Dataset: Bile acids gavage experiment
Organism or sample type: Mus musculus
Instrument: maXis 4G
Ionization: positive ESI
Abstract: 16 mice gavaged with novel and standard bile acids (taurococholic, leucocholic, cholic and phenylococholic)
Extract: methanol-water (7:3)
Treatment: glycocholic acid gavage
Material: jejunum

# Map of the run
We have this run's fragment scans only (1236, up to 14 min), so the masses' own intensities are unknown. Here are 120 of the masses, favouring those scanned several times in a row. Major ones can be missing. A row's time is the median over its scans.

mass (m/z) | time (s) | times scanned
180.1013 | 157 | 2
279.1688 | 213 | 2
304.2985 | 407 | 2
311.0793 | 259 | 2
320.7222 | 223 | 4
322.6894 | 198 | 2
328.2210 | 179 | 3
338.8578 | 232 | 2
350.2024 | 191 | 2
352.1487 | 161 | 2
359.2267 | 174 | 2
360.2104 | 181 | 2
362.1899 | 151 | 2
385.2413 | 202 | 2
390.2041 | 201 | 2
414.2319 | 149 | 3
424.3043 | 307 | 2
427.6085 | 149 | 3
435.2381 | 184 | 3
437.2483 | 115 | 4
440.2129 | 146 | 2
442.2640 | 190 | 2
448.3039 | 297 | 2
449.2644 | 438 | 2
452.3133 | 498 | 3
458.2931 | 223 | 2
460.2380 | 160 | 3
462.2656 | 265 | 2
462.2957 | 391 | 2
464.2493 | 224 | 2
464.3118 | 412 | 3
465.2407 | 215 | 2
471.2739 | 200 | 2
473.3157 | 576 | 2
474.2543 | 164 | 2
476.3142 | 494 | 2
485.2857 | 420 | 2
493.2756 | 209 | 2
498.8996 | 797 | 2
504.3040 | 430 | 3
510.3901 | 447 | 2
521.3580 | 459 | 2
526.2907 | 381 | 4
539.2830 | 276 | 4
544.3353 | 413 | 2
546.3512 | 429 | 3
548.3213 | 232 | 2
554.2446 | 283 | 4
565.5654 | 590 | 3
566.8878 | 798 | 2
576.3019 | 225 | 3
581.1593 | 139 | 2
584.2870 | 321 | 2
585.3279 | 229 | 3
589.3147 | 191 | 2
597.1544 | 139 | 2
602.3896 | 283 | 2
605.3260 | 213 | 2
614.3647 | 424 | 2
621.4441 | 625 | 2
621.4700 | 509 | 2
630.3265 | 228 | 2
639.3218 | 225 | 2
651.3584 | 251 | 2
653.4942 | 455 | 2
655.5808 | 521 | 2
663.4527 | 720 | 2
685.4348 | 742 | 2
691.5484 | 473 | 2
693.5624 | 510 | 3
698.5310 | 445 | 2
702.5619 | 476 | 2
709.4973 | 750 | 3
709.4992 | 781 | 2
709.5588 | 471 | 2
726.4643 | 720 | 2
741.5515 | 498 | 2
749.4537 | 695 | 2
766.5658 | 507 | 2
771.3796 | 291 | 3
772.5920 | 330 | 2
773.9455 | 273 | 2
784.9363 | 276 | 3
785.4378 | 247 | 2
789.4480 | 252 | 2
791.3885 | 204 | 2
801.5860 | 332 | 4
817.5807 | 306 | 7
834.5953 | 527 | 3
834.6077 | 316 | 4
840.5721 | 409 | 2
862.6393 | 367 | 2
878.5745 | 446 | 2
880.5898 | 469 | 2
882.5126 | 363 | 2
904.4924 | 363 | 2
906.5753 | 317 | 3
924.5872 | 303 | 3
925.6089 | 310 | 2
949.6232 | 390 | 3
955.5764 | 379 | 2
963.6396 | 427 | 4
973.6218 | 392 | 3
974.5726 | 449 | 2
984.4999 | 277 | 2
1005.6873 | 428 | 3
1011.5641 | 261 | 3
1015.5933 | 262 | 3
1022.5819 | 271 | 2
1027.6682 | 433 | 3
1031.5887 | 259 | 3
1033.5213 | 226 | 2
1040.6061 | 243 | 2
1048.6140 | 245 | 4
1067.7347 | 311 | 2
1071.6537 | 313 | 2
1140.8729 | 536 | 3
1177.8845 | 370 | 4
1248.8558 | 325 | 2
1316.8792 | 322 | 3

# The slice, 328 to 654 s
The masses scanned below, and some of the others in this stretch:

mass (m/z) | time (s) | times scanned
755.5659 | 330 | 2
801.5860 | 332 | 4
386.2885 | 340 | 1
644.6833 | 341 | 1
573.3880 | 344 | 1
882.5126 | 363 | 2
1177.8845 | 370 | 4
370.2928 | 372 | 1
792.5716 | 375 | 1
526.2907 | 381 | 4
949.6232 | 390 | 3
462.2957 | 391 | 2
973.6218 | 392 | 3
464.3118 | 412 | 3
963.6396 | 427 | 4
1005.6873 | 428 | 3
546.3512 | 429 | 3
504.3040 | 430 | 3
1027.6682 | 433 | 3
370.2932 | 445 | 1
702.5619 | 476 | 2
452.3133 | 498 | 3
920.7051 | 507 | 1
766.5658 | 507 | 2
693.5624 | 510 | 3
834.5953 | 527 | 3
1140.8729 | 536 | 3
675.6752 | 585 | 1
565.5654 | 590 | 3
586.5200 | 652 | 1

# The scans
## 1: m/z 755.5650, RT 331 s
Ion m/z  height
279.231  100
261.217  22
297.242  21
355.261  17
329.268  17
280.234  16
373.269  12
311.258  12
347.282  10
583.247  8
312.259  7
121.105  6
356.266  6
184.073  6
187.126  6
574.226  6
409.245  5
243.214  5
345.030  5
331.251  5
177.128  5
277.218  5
Ranked ion formulas (unconfirmed): C42H80N2O7P+ 0.17. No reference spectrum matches.

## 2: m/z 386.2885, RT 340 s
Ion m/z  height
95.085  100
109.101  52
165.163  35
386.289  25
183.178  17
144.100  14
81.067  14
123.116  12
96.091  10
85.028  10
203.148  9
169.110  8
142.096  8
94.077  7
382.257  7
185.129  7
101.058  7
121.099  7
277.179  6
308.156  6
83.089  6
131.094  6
Ranked ion formulas (unconfirmed): C21H40NO5+ 0.61. If C21H40NO5+: fragments: 165.163 C12H21+, 123.116 C9H15+, 109.101 C8H13+, 95.085 C7H11+, 85.028 C4H5O2+. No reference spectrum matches.

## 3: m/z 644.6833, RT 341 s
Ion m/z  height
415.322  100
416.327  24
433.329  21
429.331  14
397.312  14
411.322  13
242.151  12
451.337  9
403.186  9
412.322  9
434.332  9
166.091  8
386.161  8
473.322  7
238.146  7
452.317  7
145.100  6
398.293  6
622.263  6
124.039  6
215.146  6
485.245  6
Fragments with one fitting formula: 145.100 C11H13+. No confident formula. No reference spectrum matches.

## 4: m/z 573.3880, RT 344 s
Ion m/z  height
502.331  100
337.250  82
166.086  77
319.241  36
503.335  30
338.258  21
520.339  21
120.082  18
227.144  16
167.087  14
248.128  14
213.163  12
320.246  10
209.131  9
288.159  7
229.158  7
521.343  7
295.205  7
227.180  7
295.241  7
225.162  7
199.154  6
Formula C33H49NO6, ion [M+NH4]+. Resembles Phe-CA (C1C(O)CCC2(C)C1CC(O)C1C2CC(O)C2(C)C(C(C)CCC(=O)NC(Cc3ccccc3)C(=O)O)CCC12) but not peak for peak; possibly an isomer.
Peak formulas, by exact mass:
166.086 = C9H12NO2+
213.163 = C16H21+
227.144 = C16H19O+
227.180 = C17H23+
229.158 = C16H21O+
248.128 = C14H18NO3+
295.205 = C21H27O+
295.241 = C22H31+
319.241 = C24H31+
337.250 = C19H33N2O3+
502.331 = C33H44NO3+

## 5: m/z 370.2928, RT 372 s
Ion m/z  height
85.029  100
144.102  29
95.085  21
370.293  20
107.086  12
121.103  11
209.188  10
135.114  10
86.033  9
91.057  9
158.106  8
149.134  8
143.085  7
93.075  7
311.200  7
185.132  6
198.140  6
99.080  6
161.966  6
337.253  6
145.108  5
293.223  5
The ion is C21H40NO4+.
Peak formulas, by exact mass:
85.029 = C4H5O2+
95.085 = C7H11+
99.080 = C6H11O+
107.086 = C8H11+
143.085 = C11H11+
144.102 = C7H14NO2+
185.132 = C14H17+
370.293 = C21H40NO4+ precursor

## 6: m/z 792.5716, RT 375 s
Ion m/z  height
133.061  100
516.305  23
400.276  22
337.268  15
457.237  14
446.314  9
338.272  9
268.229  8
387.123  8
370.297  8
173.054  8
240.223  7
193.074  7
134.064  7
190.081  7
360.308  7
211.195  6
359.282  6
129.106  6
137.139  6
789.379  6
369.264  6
Best ion formula, uncertain: C42H83NO10P+.

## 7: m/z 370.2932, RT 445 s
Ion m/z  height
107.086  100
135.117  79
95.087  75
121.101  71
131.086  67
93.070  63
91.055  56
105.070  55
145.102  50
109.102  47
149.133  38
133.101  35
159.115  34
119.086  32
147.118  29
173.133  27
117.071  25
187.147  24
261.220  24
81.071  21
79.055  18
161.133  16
Tentative: MG 18:3 (C21H36O4, [M+NH4]+). Belongs to monoacylglycerol.
Peak formulas, by exact mass:
79.055 = C6H7+
81.071 = C6H9+
91.055 = C7H7+
93.070 = C7H9+
95.087 = C7H11+
105.070 = C8H9+
107.086 = C8H11+
117.071 = C9H9+
119.086 = C9H11+
121.101 = C9H13+
131.086 = C10H11+
133.101 = C10H13+
135.117 = C10H15+
145.102 = C11H13+
149.133 = C11H17+
161.133 = C12H17+
173.133 = C13H17+

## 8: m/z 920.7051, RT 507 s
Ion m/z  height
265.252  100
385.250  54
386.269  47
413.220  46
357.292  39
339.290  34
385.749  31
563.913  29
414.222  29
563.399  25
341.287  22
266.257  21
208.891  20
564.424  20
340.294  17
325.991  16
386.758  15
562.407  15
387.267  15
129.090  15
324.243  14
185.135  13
Best ion formula, uncertain: C54H99NO8P+.
Possible structures for C54H98NO8P [M+H]+ (probability):
CCC=CCC=CCC=CCCCCCCCC(=O)NCCOP(=O)(O)OCC(COC=CCCCCCCCCC(C)C)OC(=O)CCCCC=CCCCCCCCCCCC, p=0.15
CCC=CCC=CCC=CCCCCCCCC(=O)NCCOP(=O)(O)OCC(COC=CCCCCCCCCC(C)C)OC(=O)CCCCCCCC=CCCCCCCCC, p=0.09
CCC=CCC=CCC=CCCCCCCCC(=O)NCCOP(=O)(O)OCC(COC=CCCCCCCCCC(C)C)OC(=O)CCCCCCCCCC=CCCCCCC, p=0.09
CCCCCC=CCC=CCC=CCCCCC(=O)NCCOP(=O)(O)OCC(COC=CCCCCCCCCC(C)C)OC(=O)CCCCC=CCCCCCCCCCCC, p=0.09
CCCCCC=CCC=CCC=CCCCCC(=O)NCCOP(=O)(O)OCC(COC=CCCCCCCCCC(C)C)OC(=O)CCCCCCCC=CCCCCCCCC, p=0.05
not listed, p=0.53
Peak formulas, by exact mass:
265.252 = C18H33O+
339.290 = C21H39O3+
385.250 = C21H38O4P+

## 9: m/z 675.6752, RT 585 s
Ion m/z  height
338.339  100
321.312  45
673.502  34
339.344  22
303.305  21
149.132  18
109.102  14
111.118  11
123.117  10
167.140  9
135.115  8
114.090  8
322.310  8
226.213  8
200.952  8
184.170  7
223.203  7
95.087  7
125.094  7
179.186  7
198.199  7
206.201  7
The ion is C44H87N2O2+. This scan alone may not settle the call.

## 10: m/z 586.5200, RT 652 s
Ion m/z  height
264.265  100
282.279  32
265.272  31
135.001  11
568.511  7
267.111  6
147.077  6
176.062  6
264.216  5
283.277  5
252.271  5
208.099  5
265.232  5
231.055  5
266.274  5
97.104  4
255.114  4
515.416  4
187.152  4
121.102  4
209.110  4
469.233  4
Best ion formula, uncertain: C38H68NO3+. This scan alone may not settle the call. Much of the strong signal is not assigned to this ion.

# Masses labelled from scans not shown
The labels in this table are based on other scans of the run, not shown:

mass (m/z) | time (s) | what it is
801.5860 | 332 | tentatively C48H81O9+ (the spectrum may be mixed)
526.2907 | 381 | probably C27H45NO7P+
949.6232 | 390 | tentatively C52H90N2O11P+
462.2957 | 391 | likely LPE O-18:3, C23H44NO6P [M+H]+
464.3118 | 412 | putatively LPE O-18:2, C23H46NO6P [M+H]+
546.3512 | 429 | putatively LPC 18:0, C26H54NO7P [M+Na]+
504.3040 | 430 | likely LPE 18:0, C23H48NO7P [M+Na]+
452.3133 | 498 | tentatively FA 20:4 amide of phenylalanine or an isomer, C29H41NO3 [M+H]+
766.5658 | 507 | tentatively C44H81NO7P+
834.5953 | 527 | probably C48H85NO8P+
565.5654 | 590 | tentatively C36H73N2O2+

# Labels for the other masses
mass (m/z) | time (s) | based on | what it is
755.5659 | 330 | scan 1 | unknown
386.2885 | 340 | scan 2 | unknown
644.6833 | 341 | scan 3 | unknown
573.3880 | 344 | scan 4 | tentatively Phe-CA or an isomer, C33H49NO6 [M+NH4]+
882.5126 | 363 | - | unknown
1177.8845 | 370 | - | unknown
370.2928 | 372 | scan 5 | C21H40NO4+
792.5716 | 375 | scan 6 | tentatively C42H83NO10P+
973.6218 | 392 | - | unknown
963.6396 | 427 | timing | probably [2M+H]+ of the molecule that gives 504.3040 (likely LPE 18:0)
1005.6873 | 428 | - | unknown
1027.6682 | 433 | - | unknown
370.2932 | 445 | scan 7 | tentatively MG 18:3 or an isomer, C21H36O4 [M+NH4]+
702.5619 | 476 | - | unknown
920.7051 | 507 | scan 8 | tentatively C54H99NO8P+
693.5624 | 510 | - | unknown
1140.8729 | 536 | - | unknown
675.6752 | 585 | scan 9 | probably C44H87N2O2+
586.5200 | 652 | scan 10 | tentatively C38H68NO3+ (the spectrum may be mixed)

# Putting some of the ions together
- At 430 s, 2 masses probably come from one molecule, likely LPE 18:0 (C23H48NO7P): 504.3040 [M+Na]+ and 963.6396 [2M+H]+.